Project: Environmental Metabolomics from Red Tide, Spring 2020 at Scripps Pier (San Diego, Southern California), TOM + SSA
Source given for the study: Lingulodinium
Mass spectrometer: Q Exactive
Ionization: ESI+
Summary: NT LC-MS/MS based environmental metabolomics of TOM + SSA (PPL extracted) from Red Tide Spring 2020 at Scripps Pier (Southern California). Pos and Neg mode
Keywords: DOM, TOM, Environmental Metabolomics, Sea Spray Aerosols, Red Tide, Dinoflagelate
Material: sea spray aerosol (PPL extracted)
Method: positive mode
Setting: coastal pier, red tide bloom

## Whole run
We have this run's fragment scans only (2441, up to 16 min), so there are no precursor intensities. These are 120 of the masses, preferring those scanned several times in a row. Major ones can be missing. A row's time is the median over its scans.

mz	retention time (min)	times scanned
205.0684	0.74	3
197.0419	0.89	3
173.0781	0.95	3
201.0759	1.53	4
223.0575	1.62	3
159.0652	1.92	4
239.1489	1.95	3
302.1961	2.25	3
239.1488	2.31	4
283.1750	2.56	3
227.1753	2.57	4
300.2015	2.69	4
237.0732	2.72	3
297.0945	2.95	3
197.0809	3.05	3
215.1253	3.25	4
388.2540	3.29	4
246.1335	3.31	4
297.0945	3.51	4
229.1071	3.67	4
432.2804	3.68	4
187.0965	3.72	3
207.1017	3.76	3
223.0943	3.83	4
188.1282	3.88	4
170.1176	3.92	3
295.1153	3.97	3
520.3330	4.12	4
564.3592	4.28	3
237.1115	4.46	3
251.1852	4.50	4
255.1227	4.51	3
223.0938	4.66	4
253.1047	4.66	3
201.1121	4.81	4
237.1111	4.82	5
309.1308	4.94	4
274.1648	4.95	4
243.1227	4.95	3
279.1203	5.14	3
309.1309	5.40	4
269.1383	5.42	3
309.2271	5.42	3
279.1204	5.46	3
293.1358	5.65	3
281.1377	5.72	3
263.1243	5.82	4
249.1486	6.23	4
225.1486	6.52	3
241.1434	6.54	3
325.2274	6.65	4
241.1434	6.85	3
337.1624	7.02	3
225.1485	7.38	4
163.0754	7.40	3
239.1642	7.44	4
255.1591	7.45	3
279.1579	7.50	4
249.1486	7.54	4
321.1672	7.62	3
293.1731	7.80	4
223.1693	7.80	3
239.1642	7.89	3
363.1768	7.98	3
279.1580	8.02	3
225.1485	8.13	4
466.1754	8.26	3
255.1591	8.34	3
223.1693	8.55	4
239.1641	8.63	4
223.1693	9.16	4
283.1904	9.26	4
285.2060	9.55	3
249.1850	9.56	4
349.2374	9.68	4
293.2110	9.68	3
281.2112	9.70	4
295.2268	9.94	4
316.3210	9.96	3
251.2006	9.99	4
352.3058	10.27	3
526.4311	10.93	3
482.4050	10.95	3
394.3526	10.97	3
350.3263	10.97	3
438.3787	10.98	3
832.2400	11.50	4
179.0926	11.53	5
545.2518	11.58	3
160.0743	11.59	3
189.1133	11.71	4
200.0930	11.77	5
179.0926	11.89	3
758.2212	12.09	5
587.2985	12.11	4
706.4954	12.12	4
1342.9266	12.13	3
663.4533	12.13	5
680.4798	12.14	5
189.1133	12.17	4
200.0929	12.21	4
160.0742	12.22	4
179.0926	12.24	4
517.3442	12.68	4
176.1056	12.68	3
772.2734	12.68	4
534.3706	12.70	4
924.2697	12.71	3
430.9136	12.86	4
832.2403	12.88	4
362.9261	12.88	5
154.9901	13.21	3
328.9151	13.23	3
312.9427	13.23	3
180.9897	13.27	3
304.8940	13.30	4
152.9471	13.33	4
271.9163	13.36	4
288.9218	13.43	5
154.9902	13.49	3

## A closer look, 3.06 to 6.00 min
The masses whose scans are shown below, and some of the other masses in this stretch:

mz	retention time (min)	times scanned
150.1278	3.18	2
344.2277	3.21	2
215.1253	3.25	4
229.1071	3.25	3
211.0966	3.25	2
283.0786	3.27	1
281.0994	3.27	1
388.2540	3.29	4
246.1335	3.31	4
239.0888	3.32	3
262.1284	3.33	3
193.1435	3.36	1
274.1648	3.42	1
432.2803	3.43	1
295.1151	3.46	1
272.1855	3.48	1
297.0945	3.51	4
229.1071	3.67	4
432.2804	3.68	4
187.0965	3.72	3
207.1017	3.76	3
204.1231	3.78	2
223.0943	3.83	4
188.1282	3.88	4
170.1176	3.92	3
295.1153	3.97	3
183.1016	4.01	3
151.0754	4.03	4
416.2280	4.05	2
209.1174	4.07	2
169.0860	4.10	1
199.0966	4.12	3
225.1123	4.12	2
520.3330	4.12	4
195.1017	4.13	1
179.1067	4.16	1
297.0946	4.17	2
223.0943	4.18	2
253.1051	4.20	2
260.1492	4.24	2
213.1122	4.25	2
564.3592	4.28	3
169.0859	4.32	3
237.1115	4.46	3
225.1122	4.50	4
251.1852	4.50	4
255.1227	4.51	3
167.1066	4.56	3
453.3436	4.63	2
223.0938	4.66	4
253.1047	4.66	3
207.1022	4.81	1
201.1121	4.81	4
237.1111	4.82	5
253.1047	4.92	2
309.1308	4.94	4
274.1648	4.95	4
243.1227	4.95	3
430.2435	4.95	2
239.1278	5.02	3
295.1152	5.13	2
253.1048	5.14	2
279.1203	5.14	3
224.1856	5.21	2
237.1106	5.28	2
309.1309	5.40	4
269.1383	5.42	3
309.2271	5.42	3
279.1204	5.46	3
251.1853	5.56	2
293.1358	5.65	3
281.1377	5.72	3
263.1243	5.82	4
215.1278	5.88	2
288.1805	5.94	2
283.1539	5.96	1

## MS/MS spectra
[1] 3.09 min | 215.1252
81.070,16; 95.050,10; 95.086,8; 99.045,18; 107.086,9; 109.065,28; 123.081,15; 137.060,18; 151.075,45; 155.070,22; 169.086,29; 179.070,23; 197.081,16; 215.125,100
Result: Tentative composition C9H20NaO4+. This ion alone may not settle the call.

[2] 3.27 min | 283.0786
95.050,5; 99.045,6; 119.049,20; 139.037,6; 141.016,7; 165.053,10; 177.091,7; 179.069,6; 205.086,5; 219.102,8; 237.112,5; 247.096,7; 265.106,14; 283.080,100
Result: Likely formula C11H16O7 ([M+Na]+, ion C11H16NaO7+).
Fragment ions: 95.050 = C6H7O+; 99.045 = C5H7O2+; 119.049 = C8H7O+; 139.037 = C5H8NaO3+; 141.016 = C4H6NaO4+; 165.053 = C7H10NaO3+; 179.069 = C8H12NaO3+; 283.080 = C11H16NaO7+ (precursor)

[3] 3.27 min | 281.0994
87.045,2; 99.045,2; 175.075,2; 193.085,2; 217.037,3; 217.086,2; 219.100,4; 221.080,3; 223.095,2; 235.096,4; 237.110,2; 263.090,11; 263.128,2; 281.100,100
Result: Likely formula C12H18O6 ([M+Na]+, ion C12H18NaO6+).
Fragment ions: 87.045 = C4H7O2+; 99.045 = C5H7O2+; 219.100 = C11H16NaO3+; 221.080 = C10H14NaO4+; 223.095 = C10H16NaO4+; 237.110 = C11H18NaO4+; 263.090 = C12H16NaO5+; 281.100 = C12H18NaO6+ (precursor)

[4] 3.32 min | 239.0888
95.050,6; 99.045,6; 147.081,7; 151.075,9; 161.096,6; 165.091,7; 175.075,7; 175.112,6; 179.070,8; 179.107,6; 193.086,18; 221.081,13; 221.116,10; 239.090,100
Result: Tentative composition C10H16NaO5+.
Fragment ions: 95.050 = C6H7O+; 99.045 = C5H7O2+; 147.081 = C10H11O+; 151.075 = C9H11O2+; 165.091 = C10H13O2+; 179.070 = C10H11O3+; 239.090 = C10H16NaO5+ (precursor)

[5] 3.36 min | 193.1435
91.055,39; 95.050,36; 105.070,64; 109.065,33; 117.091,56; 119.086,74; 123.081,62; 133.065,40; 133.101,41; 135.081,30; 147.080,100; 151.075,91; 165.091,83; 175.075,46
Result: Composition C9H21O4+; not identified further. A better scan would help confirm this.

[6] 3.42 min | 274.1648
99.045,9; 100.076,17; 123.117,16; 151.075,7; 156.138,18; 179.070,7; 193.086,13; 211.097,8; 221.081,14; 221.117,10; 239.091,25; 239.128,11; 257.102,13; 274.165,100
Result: Tentative composition C13H24NO5+.
Fragment ions: 99.045 = C5H7O2+; 123.117 = C9H15+; 156.138 = C9H18NO+; 179.070 = C10H11O3+; 193.086 = C11H13O3+; 211.097 = C11H15O4+; 239.128 = C13H19O4+; 274.165 = C13H24NO5+ (precursor)

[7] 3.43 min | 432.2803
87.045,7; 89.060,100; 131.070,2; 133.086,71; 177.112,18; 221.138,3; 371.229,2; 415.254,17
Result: Likely Nonaethylene glycol, OCCOCCOCCOCCOCCOCCOCCOCCOCCO (C18H38O10, [M+NH4]+). Likely class: Organooxygen compounds.
Ranked candidates for C18H38O10 [M+NH4]+: 88% Nonaethylene glycol, OCCOCCOCCOCCOCCOCCOCCOCCOCCO; 12% other
Fragment ions: 87.045 = C4H7O2+; 89.060 = C4H9O2+ (piece *CCOCCO); 177.112 = C8H17O4+ (piece *CCOCCOCCOCCO); 415.254 = C18H39O10+

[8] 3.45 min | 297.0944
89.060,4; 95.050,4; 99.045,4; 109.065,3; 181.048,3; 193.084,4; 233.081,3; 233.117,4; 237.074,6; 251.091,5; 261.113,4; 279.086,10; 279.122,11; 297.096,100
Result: Likely formula C12H18O7 ([M+Na]+, ion C12H18NaO7+).
Fragment ions: 89.060 = C4H9O2+; 95.050 = C6H7O+; 99.045 = C5H7O2+; 109.065 = C7H9O+; 181.048 = C7H10NaO4+; 193.084 = C9H14NaO3+; 237.074 = C10H14NaO5+; 279.086 = C12H16NaO6+; 297.096 = C12H18NaO7+ (precursor)

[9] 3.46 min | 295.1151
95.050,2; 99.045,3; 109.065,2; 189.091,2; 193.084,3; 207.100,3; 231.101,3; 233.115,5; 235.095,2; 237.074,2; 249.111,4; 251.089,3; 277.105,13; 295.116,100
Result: Likely formula C13H20O6 ([M+Na]+, ion C13H20NaO6+).
Fragment ions: 95.050 = C6H7O+; 99.045 = C5H7O2+; 109.065 = C7H9O+; 189.091 = C12H13O2+; 193.084 = C9H14NaO3+; 207.100 = C10H16NaO3+; 233.115 = C12H18NaO3+; 235.095 = C11H16NaO4+; 237.074 = C10H14NaO5+; 249.111 = C12H18NaO4+; 251.089 = C11H16NaO5+; 277.105 = C13H18NaO5+; 295.116 = C13H20NaO6+ (precursor)

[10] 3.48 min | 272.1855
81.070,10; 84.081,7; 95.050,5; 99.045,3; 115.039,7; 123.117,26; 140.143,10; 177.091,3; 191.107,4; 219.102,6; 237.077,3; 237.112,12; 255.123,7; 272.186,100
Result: Likely formula C14H25NO4 ([M+H]+, ion C14H26NO4+). A better scan would help confirm this.
Ranked candidates for C14H25NO4 [M+H]+: 8% CC1(C)CC(OC(=O)CCCC(=O)O)CC(C)(C)N1; 5% COC(=O)CCC(=O)OC1CC(C)(C)NC(C)(C)C1; 87% other
Fragment ions: 81.070 = C6H9+; 84.081 = C5H10N+; 95.050 = C6H7O+; 99.045 = C5H7O2+; 115.039 = C5H7O3+; 123.117 = C9H15+; 140.143 = C9H18N+; 177.091 = C11H13O2+; 191.107 = C12H15O2+; 272.186 = C14H26NO4+ (precursor)

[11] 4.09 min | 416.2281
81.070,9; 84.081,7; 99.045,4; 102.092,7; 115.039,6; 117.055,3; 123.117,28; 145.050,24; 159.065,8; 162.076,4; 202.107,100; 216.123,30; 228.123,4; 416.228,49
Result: Likely formula C20H33NO8 ([M+H]+, ion C20H34NO8+).
Fragment ions: 81.070 = C6H9+; 84.081 = C5H10N+; 99.045 = C5H7O2+; 102.092 = C5H12NO+; 115.039 = C5H7O3+; 123.117 = C9H15+; 145.050 = C6H9O4+; 159.065 = C7H11O4+; 162.076 = C6H12NO4+; 202.107 = C9H16NO4+; 216.123 = C10H18NO4+; 228.123 = C11H18NO4+; 416.228 = C20H34NO8+ (precursor)

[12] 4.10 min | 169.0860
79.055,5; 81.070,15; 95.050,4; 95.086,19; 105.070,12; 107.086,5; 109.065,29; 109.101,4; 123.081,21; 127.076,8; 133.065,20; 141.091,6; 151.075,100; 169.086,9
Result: Level 3: related to the [M+H]+ ion of Terrein, CC=CC1=CC(=O)C(O)C1O, with +CH2 (+14.0157 Da). Likely C9H12O3, observed as [M+H]+. Reads as one more CH2 (methylated form or homolog). Treat the relationship as a lead only.
Fragment ions: 79.055 = C6H7+; 81.070 = C6H9+; 95.050 = C6H7O+; 95.086 = C7H11+; 105.070 = C8H9+; 107.086 = C8H11+; 109.065 = C7H9O+; 127.076 = C7H11O2+; 133.065 = C9H9O+; 141.091 = C8H13O2+; 151.075 = C9H11O2+; 169.086 = C9H13O3+ (precursor)

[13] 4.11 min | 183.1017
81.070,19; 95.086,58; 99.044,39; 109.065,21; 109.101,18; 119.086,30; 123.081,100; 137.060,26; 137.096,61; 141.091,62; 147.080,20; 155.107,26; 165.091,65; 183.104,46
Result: Composition C10H15O3+; not identified further.
Fragment ions: 81.070 = C6H9+; 95.086 = C7H11+; 99.044 = C5H7O2+; 109.065 = C7H9O+; 109.101 = C8H13+; 119.086 = C9H11+; 137.060 = C8H9O2+; 141.091 = C8H13O2+; 147.080 = C10H11O+; 155.107 = C9H15O2+; 165.091 = C10H13O2+; 183.104 = C10H15O3+ (precursor)

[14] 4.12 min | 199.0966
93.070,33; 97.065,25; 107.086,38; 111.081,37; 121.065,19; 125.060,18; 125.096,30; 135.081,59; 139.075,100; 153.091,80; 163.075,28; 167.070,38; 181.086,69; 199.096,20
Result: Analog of Hydroxyphenyllactic acid (O=C(O)C(O)Cc1ccc(O)cc1); mass difference +16.0313, +CH4. Formula C10H14O4, [M+H]+. The formula is firmer than the structure.
Fragment ions: 93.070 = C7H9+; 97.065 = C6H9O+; 107.086 = C8H11+; 111.081 = C7H11O+; 121.065 = C8H9O+; 125.096 = C8H13O+; 139.075 = C8H11O2+; 153.091 = C9H13O2+; 163.075 = C10H11O2+; 181.086 = C10H13O3+; 199.096 = C10H15O4+ (precursor)

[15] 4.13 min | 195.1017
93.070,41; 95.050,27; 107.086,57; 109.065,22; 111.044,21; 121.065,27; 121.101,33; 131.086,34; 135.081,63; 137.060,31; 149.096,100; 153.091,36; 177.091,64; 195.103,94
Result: Composition C11H15O3+; not identified further.
Fragment ions: 93.070 = C7H9+; 95.050 = C6H7O+; 107.086 = C8H11+; 109.065 = C7H9O+; 111.044 = C6H7O2+; 121.065 = C8H9O+; 131.086 = C10H11+; 137.060 = C8H9O2+; 153.091 = C9H13O2+; 177.091 = C11H13O2+; 195.103 = C11H15O3+ (precursor)

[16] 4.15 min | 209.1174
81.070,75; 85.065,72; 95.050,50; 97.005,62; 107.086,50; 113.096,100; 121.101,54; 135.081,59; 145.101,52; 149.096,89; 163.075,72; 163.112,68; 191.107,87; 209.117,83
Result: Composition C12H17O3+; not identified further.
Fragment ions: 81.070 = C6H9+; 85.065 = C5H9O+; 95.050 = C6H7O+; 107.086 = C8H11+; 113.096 = C7H13O+; 145.101 = C11H13+; 163.075 = C10H11O2+; 163.112 = C11H15O+; 191.107 = C12H15O2+; 209.117 = C12H17O3+ (precursor)

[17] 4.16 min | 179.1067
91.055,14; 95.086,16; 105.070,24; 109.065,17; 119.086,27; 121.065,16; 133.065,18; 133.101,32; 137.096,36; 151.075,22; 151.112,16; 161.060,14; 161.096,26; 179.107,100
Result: Composition C11H15O2+; not identified further.
Fragment ions: 91.055 = C7H7+; 95.086 = C7H11+; 105.070 = C8H9+; 109.065 = C7H9O+; 119.086 = C9H11+; 121.065 = C8H9O+; 133.065 = C9H9O+; 151.075 = C9H11O2+; 151.112 = C10H15O+; 161.096 = C11H13O+; 179.107 = C11H15O2+ (precursor)

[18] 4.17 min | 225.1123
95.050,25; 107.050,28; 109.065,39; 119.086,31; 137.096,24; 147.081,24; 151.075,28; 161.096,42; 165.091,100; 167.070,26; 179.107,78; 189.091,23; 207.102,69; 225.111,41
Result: Composition C12H17O4+; not identified further.
Fragment ions: 95.050 = C6H7O+; 107.050 = C7H7O+; 109.065 = C7H9O+; 119.086 = C9H11+; 147.081 = C10H11O+; 151.075 = C9H11O2+; 161.096 = C11H13O+; 165.091 = C10H13O2+; 167.070 = C9H11O3+; 179.107 = C11H15O2+; 189.091 = C12H13O2+; 207.102 = C12H15O3+; 225.111 = C12H17O4+ (precursor)

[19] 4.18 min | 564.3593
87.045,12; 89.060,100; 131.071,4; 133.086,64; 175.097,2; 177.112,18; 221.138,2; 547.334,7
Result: [M+NH4]+, C24H50O13, OCCOCCOCCOCCOCCOCCOCCOCCOCCOCCOCCOCCO, dodecaethylene glycol [level 2]. (Organic oxygen compounds / Organooxygen compounds).
Fragment ions: 87.045 = C4H7O2+; 89.060 = C4H9O2+ (piece *CCOCCO); 131.071 = C6H11O3+; 175.097 = C8H15O4+; 177.112 = C8H17O4+ (piece *CCOCCOCCOCCO); 221.138 = C10H21O5+ (piece *CCOCCOCCOCCOCCO); 547.334 = C24H51O13+

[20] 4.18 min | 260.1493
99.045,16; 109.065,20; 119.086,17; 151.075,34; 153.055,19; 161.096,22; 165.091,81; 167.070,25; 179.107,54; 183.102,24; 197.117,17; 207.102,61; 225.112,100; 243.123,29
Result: Likely formula C12H18O5 ([M+NH4]+, ion C12H22NO5+).
Fragment ions: 99.045 = C5H7O2+; 109.065 = C7H9O+; 119.086 = C9H11+; 151.075 = C9H11O2+; 161.096 = C11H13O+; 165.091 = C10H13O2+; 167.070 = C9H11O3+; 179.107 = C11H15O2+; 183.102 = C10H15O3+; 197.117 = C11H17O3+; 207.102 = C12H15O3+; 225.112 = C12H17O4+; 243.123 = C12H19O5+

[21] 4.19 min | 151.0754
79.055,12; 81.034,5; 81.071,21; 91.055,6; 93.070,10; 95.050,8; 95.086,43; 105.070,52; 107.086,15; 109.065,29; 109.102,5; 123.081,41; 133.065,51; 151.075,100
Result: Composition C9H11O2+; not identified further.
Fragment ions: 79.055 = C6H7+; 81.034 = C5H5O+; 81.071 = C6H9+; 91.055 = C7H7+; 93.070 = C7H9+; 95.050 = C6H7O+; 95.086 = C7H11+; 105.070 = C8H9+; 107.086 = C8H11+; 109.065 = C7H9O+; 133.065 = C9H9O+; 151.075 = C9H11O2+ (precursor)

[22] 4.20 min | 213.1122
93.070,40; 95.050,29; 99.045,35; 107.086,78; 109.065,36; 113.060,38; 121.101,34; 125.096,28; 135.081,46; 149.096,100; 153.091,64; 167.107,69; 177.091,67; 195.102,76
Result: Composition C11H17O4+; not identified further.
Fragment ions: 93.070 = C7H9+; 95.050 = C6H7O+; 99.045 = C5H7O2+; 107.086 = C8H11+; 109.065 = C7H9O+; 113.060 = C6H9O2+; 125.096 = C8H13O+; 153.091 = C9H13O2+; 167.107 = C10H15O2+; 177.091 = C11H13O2+; 195.102 = C11H15O3+

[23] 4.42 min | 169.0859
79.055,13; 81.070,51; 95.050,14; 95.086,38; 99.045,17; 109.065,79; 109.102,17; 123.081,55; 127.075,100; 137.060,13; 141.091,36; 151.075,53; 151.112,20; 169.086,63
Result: Composition C9H13O3+; not identified further. A better scan would help confirm this.
Fragment ions: 79.055 = C6H7+; 81.070 = C6H9+; 95.050 = C6H7O+; 95.086 = C7H11+; 99.045 = C5H7O2+; 109.065 = C7H9O+; 127.075 = C7H11O2+; 137.060 = C8H9O2+; 141.091 = C8H13O2+; 151.075 = C9H11O2+; 169.086 = C9H13O3+ (precursor)

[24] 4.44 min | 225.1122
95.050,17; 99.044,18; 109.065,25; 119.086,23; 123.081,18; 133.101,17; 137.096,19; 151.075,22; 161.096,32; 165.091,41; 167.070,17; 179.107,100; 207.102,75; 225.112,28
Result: Likely formula C12H16O4 ([M+H]+, ion C12H17O4+).
Fragment ions: 95.050 = C6H7O+; 99.044 = C5H7O2+; 109.065 = C7H9O+; 119.086 = C9H11+; 151.075 = C9H11O2+; 161.096 = C11H13O+; 165.091 = C10H13O2+; 167.070 = C9H11O3+; 179.107 = C11H15O2+; 207.102 = C12H15O3+; 225.112 = C12H17O4+ (precursor)

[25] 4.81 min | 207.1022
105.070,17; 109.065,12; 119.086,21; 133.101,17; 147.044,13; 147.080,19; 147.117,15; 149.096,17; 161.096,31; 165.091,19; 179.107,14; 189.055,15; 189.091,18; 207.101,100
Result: Precursor loses CH2O2 to 161.096, C2H4O2 to 147.080. Fragments with one fitting formula: 161.096 C11H13O+, 147.117 C11H15+, 147.080 C10H11O+, 119.086 C9H11+, 109.065 C7H9O+, 105.070 C8H9+.

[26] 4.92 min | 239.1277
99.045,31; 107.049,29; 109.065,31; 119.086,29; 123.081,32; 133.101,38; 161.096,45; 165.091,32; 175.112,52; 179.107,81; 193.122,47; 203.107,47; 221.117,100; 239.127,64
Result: Precursor loses H2O to 221.117, 2 H2O to 203.107, C2H4O2 to 179.107, CH2O2 + H2O to 175.112. Fragments with one fitting formula: 119.086 C9H11+, 109.065 C7H9O+, 107.049 C7H7O+, 99.045 C5H7O2+.

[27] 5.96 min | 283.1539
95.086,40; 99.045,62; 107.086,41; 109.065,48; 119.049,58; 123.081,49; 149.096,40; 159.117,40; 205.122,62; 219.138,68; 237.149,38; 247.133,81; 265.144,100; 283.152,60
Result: Precursor loses H2O to 265.144, 2 H2O to 247.133, CH2O2 to 237.149, CH2O2 + H2O to 219.138. Fragments with one fitting formula: 159.117 C12H15+, 109.065 C7H9O+, 107.086 C8H11+, 99.045 C5H7O2+, 95.086 C7H11+.

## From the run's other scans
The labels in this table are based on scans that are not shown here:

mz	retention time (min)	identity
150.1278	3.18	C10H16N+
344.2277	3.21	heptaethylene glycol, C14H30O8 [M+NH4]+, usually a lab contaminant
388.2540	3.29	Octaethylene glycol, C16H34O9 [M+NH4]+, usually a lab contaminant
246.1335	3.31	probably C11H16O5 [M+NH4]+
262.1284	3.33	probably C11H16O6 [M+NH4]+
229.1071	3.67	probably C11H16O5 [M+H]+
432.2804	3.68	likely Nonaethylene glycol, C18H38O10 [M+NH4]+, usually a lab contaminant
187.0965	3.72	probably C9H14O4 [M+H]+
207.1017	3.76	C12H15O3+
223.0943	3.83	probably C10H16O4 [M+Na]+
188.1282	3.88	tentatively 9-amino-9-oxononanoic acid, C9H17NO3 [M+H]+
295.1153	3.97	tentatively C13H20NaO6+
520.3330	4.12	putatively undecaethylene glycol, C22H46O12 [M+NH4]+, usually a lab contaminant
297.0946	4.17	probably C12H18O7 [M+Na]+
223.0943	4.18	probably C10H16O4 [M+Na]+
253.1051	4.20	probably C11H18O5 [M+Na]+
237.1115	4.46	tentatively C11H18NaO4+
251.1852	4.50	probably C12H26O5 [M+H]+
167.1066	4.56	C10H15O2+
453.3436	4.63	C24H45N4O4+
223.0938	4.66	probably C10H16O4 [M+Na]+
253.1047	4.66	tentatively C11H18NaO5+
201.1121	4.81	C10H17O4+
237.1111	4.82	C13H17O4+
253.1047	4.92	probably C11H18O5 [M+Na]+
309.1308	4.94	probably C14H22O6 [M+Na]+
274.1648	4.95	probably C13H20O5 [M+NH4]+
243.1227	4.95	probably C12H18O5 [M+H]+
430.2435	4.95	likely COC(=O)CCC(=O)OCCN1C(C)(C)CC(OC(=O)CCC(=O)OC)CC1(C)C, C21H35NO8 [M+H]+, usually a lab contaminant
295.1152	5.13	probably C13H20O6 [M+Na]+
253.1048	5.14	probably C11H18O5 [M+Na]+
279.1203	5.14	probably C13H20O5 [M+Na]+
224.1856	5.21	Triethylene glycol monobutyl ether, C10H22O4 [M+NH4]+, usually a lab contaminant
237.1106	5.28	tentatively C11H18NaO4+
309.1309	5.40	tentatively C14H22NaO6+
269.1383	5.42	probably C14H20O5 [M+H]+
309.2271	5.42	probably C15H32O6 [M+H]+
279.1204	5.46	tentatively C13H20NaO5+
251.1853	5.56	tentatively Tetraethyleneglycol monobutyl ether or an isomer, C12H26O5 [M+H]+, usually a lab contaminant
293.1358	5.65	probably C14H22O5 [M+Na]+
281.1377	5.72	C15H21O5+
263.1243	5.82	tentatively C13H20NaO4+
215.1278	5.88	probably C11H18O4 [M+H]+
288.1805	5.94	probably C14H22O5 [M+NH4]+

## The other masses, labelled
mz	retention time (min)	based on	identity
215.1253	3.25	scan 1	tentatively C9H20NaO4+
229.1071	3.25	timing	probably [M+H]+ of the molecule that gives 246.1335 (C11H16O5)
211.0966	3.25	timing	probably [M+H-H2O]+ of the molecule that gives 246.1335 (C11H16O5)
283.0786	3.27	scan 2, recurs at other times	probably C11H16O7 [M+Na]+ (perhaps background, or a peak's tail)
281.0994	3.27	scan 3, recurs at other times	probably C12H18O6 [M+Na]+ (perhaps background, or a peak's tail)
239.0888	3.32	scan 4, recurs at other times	tentatively C10H16NaO5+ (perhaps background, or a peak's tail)
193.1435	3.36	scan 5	probably C9H21O4+
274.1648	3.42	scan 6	tentatively C13H24NO5+
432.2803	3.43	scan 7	likely Nonaethylene glycol, C18H38O10 [M+NH4]+, usually a lab contaminant
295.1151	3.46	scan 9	probably C13H20O6 [M+Na]+
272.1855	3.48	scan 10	probably C14H25NO4 [M+H]+
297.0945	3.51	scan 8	probably C12H18O7 [M+Na]+
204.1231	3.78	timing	probably [M+NH4]+ of the molecule that gives 187.0965 (C9H14O4)
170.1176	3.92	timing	probably [M+H-H2O]+ of the molecule that gives 188.1282 (tentatively 9-amino-9-oxononanoic acid)
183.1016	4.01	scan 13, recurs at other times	C10H15O3+ (perhaps background, or a peak's tail)
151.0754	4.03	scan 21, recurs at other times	C9H11O2+ (perhaps background, or a peak's tail)
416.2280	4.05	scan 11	probably C20H33NO8 [M+H]+
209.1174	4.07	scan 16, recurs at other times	C12H17O3+ (perhaps background, or a peak's tail)
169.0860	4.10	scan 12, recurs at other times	probably C9H12O3 [M+H]+ (perhaps background, or a peak's tail)
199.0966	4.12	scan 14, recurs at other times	probably C10H14O4 [M+H]+ (perhaps background, or a peak's tail)
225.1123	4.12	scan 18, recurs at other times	C12H17O4+ (perhaps background, or a peak's tail)
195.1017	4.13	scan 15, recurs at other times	C11H15O3+ (perhaps background, or a peak's tail)
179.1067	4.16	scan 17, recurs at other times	C11H15O2+ (perhaps background, or a peak's tail)
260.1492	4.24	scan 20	probably C12H18O5 [M+NH4]+
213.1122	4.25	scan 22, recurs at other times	C11H17O4+ (perhaps background, or a peak's tail)
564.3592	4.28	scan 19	putatively dodecaethylene glycol, C24H50O13 [M+NH4]+, usually a lab contaminant
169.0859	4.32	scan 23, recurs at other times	probably C9H13O3+ (perhaps background, or a peak's tail)
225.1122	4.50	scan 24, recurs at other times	probably C12H16O4 [M+H]+ (perhaps background, or a peak's tail)
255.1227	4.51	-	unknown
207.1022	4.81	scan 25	unknown
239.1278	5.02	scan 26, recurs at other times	unknown (perhaps background, or a peak's tail)
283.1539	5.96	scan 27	unknown

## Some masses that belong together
- At 3.31 min, 3 masses probably come from one molecule, C11H16O5: 246.1335 [M+NH4]+, 229.1071 [M+H]+ and 211.0966 [M+H-H2O]+.
- At 3.72 min, 2 masses probably come from one molecule, C9H14O4: 187.0965 [M+H]+ and 204.1231 [M+NH4]+.
- At 3.88 min, 2 masses probably come from one molecule, tentatively 9-amino-9-oxononanoic acid (C9H17NO3): 188.1282 [M+H]+ and 170.1176 [M+H-H2O]+.